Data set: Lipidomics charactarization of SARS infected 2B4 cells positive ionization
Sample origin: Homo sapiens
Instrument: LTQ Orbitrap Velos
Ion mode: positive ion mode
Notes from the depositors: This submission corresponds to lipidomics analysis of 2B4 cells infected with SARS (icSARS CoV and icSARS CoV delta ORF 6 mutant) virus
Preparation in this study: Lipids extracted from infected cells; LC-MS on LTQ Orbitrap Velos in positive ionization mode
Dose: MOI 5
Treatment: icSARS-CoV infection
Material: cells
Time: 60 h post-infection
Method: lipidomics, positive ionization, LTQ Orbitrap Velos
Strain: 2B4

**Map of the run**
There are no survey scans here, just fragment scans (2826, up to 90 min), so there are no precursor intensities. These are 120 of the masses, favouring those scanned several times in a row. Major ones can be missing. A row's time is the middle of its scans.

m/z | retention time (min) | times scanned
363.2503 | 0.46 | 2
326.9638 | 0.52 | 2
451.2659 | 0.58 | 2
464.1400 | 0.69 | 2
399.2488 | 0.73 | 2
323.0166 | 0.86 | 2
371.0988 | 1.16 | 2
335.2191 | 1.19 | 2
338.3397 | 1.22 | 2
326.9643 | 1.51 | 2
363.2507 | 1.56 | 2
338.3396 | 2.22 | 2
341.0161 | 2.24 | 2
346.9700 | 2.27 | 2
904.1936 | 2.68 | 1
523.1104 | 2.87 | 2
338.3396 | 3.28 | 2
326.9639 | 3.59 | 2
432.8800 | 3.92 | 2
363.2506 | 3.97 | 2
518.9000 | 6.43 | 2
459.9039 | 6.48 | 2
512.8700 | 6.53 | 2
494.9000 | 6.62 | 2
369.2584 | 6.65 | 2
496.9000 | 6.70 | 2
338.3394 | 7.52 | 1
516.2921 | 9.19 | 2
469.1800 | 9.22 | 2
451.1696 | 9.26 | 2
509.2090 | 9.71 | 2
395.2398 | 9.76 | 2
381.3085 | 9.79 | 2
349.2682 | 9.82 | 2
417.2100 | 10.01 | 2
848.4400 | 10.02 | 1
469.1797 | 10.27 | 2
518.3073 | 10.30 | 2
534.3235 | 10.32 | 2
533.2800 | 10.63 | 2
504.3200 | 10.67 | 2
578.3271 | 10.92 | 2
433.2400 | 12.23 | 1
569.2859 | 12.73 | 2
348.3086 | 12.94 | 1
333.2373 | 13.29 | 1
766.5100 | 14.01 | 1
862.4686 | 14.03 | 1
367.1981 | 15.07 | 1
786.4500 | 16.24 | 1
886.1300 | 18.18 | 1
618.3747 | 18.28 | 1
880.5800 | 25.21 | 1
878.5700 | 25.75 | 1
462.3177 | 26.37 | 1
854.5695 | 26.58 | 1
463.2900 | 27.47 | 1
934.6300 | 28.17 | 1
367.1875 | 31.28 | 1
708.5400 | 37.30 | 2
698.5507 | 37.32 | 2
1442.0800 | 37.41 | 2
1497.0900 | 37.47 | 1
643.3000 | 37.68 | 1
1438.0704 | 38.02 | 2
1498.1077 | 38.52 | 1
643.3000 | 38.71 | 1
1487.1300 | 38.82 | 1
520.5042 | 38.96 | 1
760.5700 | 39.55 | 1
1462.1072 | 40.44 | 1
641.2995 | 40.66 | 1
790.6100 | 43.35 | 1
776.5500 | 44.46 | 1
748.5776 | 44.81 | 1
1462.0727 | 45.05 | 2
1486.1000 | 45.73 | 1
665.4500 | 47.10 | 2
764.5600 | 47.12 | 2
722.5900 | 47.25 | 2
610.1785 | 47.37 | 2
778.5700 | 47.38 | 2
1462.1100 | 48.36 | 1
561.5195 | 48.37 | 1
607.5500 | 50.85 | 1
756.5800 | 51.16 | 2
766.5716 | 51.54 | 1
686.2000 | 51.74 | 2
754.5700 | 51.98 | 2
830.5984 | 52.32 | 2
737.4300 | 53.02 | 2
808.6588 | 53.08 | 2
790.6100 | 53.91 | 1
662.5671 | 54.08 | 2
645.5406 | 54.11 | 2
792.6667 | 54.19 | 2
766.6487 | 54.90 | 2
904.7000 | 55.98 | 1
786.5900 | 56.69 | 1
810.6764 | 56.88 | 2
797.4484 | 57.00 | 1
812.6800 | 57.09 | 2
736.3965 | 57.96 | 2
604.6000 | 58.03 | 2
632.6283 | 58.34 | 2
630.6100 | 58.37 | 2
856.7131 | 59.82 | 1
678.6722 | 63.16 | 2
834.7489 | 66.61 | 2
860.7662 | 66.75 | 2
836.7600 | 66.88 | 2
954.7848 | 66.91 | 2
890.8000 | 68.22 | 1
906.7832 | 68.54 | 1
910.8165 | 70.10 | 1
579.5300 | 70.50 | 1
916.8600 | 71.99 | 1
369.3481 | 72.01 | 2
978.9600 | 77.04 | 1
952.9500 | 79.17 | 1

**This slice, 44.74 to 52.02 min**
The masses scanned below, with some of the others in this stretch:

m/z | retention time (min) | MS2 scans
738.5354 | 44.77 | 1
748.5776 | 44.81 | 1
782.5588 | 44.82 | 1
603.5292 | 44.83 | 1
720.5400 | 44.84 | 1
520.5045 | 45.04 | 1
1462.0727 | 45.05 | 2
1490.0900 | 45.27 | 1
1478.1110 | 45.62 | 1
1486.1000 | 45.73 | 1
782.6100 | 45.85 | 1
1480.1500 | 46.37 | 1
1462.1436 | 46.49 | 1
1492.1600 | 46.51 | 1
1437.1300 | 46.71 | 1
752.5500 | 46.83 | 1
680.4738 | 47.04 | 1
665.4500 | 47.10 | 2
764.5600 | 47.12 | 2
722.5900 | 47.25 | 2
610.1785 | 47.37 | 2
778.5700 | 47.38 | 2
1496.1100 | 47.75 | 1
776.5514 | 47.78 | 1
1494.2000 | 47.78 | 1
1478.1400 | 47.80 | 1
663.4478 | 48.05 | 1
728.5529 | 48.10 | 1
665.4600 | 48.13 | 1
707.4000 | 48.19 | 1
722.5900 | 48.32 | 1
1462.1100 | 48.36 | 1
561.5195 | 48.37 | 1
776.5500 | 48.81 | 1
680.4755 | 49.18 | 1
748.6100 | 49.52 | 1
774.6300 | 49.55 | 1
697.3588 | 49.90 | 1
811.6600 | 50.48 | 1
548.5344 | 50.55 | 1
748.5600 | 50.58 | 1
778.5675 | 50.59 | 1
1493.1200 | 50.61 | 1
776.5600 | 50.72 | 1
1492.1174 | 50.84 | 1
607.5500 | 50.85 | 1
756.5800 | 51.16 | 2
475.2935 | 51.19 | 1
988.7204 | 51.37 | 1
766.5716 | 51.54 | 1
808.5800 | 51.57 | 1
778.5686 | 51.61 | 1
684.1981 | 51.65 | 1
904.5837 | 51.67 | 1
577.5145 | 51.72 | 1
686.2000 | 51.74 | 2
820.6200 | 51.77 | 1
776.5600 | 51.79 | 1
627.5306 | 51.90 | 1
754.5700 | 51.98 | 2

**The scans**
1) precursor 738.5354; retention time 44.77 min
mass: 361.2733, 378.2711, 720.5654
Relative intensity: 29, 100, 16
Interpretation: Composition C42H77NO7P+; not identified further. Estimated probability 0.92.
Fragment ions:
- 361.2733 = C23H37O3+
- 378.2711 = C19H41NO4P+

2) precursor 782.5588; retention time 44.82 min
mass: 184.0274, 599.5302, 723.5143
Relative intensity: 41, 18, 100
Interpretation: A weak lead: PC 34:1, C42H82NO8P, [M+Na]+. A better scan would help confirm this. Estimated probability 0.54.

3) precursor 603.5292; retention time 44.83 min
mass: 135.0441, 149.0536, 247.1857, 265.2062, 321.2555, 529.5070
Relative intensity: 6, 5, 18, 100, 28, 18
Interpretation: Tentative composition C39H71O4+. A better scan would help confirm this.

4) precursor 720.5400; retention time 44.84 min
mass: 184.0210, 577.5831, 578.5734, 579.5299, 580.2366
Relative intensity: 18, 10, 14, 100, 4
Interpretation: Ranked ion formulas (unconfirmed): C39H80NO6P2+ 0.12. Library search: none.

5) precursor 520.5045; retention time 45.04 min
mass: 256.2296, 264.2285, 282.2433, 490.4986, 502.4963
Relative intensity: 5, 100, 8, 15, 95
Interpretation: Tentative composition C34H66NO2+. A better scan would help confirm this. Estimated probability 0.89.
Fragment ions:
- 264.2285 = C17H30NO+
- 282.2433 = C17H32NO2+
- 490.4986 = C33H64NO+ loss of CH2O
- 502.4963 = C34H64NO+ loss of H2O

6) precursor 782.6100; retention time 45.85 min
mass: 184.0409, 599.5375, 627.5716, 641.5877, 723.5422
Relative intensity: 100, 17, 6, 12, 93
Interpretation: Precursor loses C3H9N to 723.5422, C2H8NO4P to 641.5877. No confident formula. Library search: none.

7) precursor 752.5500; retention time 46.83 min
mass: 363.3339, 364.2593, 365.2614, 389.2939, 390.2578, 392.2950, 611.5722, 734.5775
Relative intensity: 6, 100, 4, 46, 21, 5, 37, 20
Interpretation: Ranked ion formulas (unconfirmed): C43H79NO7P+ 0.13. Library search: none.

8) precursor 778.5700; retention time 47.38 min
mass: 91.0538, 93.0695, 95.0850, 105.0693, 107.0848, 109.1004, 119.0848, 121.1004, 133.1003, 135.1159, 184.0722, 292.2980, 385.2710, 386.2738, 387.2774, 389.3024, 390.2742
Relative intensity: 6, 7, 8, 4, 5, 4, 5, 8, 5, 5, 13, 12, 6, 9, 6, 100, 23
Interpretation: Composition C45H81NO7P+; not identified further. Estimated probability 0.96.
Fragment ions:
- 91.0538 = C7H7+
- 93.0695 = C7H9+
- 95.0850 = C7H11+
- 105.0693 = C8H9+
- 107.0848 = C8H11+
- 109.1004 = C8H13+
- 119.0848 = C9H11+
- 121.1004 = C9H13+
- 133.1003 = C10H13+
- 135.1159 = C10H15+
- 184.0722 = C5H15NO4P+
- 292.2980 = C20H38N+
- 389.3024 = C25H41O3+

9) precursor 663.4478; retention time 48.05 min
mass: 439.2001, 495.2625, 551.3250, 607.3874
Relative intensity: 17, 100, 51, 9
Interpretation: Putatively Tris(2,4-di-tert-butylphenyl)phosphate (C42H63O4P, [M+H]+): CC(C)(C)c1ccc(OP(=O)(Oc2ccc(C(C)(C)C)cc2C(C)(C)C)Oc2ccc(C(C)(C)C)cc2C(C)(C)C)c(C(C)(C)C)c1.
Fragment ions:
- 439.2001 = C26H32O4P+
- 495.2625 = C30H40O4P+
- 551.3250 = C34H48O4P+
- 607.3874 = C38H56O4P+ loss of C4H8

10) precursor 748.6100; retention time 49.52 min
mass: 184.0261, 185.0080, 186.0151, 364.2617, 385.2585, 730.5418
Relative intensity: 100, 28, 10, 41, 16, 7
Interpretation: Ranked ion formulas (unconfirmed): C42H87NO7P+ 0.16. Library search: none.

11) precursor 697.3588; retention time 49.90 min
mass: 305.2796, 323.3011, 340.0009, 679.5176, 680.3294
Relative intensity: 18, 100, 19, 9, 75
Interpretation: Precursor loses NH3 to 680.3294. Ranked ion formulas (unconfirmed): C36H54N2NaO10+ 0.13; C37H53N4O7S+ 0.13; C40H49N4O7+ 0.13. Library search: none.

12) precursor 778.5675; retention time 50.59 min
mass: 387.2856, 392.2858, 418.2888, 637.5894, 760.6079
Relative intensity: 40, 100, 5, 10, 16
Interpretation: Composition C45H81NO7P+; not identified further. Estimated probability 0.97.
Fragment ions:
- 387.2856 = C25H39O3+
- 637.5894 = C44H77O2+

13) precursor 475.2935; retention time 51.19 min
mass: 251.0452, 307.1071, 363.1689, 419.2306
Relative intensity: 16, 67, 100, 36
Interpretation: C28H44O4P+; most likely C28H43O4P as [M+H]+. No structure assigned. Estimated probability 0.96.
Fragment ions:
- 307.1071 = C16H20O4P+
- 363.1689 = C20H28O4P+
- 419.2306 = C24H36O4P+ loss of C4H8
Possible structures for C28H43O4P [M+H]+ (probability):
- bis(2,4-ditert-butylphenyl) hydrogen phosphate, CC(C)(C)c1ccc(OP(=O)(O)Oc2ccc(C(C)(C)C)cc2C(C)(C)C)c(C(C)(C)C)c1 (0.40)
- none of these (0.60)

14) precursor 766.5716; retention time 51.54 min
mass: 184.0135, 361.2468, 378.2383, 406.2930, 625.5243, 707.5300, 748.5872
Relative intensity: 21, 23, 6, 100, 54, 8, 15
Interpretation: Tentative composition C44H81NO7P+. A better scan would help confirm this. Estimated probability 0.76.
Fragment ions:
- 184.0135 = C7H7NO3P+
- 361.2468 = C19H38O4P+
- 406.2930 = C24H40NO4+
- 707.5300 = C42H76O6P+ loss of C2H5NO

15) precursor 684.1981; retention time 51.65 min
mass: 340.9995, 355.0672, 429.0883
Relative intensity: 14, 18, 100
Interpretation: Likely siloxane background ion. A better scan would help confirm this. Estimated probability 0.93.

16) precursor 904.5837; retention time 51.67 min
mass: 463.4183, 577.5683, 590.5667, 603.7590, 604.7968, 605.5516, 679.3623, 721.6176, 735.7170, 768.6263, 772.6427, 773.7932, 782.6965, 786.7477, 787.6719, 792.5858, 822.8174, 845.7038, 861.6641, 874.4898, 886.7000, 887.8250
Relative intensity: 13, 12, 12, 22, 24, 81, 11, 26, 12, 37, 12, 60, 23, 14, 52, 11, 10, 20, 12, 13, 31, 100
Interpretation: Tentative composition C47H87NO13P+. A better scan would help confirm this. Much of the strong signal is not assigned to this ion.

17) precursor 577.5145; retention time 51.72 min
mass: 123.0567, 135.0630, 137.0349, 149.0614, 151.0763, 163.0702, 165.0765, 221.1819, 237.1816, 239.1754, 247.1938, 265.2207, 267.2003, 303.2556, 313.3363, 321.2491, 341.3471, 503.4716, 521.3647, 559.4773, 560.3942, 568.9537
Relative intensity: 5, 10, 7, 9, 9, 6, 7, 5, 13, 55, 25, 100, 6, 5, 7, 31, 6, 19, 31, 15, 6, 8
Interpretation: Tentative composition C37H69O4+. A better scan would help confirm this.

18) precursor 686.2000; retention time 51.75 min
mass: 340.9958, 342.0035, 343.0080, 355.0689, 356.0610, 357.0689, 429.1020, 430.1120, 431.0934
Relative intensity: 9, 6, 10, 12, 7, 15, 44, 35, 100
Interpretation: Likely siloxane background ion. A better scan would help confirm this. Estimated probability 0.93.

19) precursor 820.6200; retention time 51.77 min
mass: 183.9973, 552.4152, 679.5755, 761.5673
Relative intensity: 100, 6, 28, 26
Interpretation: Tentative composition C48H87NO7P+. A better scan would help confirm this. Much of the strong signal is not assigned to this ion.

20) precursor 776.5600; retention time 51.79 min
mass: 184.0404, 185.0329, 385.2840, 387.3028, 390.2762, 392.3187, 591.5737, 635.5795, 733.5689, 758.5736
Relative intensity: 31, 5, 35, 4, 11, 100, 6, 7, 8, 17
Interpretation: A weak lead: PE O-38:4, C43H80NO7P, [M+Na]+. This ion alone may not settle the call. Estimated probability 0.64.
Fragment ions:
- 185.0329 = C6H11NaO3P+
- 591.5737 = C39H75O3+

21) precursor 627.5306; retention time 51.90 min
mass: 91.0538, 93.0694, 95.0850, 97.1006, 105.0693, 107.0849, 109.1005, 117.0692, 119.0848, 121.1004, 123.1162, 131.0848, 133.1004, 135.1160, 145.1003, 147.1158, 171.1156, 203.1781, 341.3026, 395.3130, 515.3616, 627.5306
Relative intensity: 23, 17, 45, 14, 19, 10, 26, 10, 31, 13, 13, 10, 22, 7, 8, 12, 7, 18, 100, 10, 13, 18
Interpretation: C41H71O4+; most likely C41H72O5 as [M+H-H2O]+. No structure assigned. Estimated probability 0.95.
Fragment ions:
- 91.0538 = C7H7+
- 93.0694 = C7H9+
- 95.0850 = C7H11+
- 97.1006 = C7H13+
- 105.0693 = C8H9+
- 107.0849 = C8H11+
- 109.1005 = C8H13+
- 117.0692 = C9H9+
- 119.0848 = C9H11+
- 121.1004 = C9H13+
- 123.1162 = C9H15+
- 131.0848 = C10H11+
- 133.1004 = C10H13+
- 135.1160 = C10H15+
- 145.1003 = C11H13+
- 147.1158 = C11H15+
- 171.1156 = C13H15+
- 203.1781 = C15H23+
- 341.3026 = C21H41O3+
- 395.3130 = C24H43O4+
- 627.5306 = precursor

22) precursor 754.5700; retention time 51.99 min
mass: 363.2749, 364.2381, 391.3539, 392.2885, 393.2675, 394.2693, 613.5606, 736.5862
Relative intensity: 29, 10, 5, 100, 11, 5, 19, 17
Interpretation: Composition C43H81NO7P+; not identified further. Estimated probability 0.91.
Fragment ions:
- 391.3539 = C26H47O2+
- 392.2885 = C20H43NO4P+

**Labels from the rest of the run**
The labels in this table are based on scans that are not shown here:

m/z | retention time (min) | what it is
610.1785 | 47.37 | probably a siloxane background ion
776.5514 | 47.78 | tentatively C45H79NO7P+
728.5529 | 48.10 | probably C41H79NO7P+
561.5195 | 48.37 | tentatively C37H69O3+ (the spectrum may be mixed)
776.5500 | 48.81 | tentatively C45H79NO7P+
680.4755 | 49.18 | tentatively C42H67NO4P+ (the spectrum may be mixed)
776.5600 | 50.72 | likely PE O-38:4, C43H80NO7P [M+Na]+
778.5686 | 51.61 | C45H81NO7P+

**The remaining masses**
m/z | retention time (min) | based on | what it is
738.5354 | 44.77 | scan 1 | C42H77NO7P+
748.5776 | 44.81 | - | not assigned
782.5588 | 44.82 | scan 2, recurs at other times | tentatively PC 34:1, C42H82NO8P [M+Na]+ (perhaps background, or a peak's tail)
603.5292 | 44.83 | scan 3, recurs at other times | tentatively C39H71O4+ (perhaps background, or a peak's tail)
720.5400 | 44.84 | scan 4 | not assigned
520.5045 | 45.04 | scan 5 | tentatively C34H66NO2+
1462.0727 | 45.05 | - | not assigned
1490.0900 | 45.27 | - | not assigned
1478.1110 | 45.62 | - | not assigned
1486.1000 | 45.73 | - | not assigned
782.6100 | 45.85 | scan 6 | not assigned
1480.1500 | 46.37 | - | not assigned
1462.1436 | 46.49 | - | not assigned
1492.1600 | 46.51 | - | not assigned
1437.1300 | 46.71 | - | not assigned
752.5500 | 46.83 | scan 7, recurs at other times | not assigned (perhaps background, or a peak's tail)
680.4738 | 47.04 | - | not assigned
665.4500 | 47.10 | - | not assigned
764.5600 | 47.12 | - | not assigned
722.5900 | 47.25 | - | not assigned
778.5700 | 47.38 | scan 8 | C45H81NO7P+
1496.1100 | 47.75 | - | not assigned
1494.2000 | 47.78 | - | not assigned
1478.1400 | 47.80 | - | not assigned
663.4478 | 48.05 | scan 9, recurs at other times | putatively Tris(2,4-di-tert-butylphenyl)phosphate, C42H63O4P [M+H]+, usually a lab contaminant (perhaps background, or a peak's tail)
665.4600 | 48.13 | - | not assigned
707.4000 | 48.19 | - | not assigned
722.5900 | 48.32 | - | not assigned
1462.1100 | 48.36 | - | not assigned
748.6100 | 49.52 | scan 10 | not assigned
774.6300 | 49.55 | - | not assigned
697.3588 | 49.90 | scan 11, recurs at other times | not assigned (perhaps background, or a peak's tail)
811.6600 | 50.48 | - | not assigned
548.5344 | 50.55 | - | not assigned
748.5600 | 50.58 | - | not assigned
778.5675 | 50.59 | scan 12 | C45H81NO7P+
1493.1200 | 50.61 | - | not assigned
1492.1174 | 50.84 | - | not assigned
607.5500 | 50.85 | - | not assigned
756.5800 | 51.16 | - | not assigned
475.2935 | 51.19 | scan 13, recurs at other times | probably C28H43O4P [M+H]+ (perhaps background, or a peak's tail)
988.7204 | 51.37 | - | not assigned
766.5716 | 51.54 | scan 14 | tentatively C44H81NO7P+
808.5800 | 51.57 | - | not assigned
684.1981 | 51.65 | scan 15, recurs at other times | probably a siloxane background ion (perhaps background, or a peak's tail)
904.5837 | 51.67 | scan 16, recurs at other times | tentatively C47H87NO13P+ (the spectrum may be mixed) (perhaps background, or a peak's tail)
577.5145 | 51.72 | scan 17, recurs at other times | tentatively C37H69O4+ (perhaps background, or a peak's tail)
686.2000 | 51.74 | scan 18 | probably a siloxane background ion
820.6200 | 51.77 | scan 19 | tentatively C48H87NO7P+ (the spectrum may be mixed)
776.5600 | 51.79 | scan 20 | tentatively PE O-38:4, C43H80NO7P [M+Na]+
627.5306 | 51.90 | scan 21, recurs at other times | probably C41H72O5 [M+H-H2O]+ (perhaps background, or a peak's tail)
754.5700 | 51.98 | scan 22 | C43H81NO7P+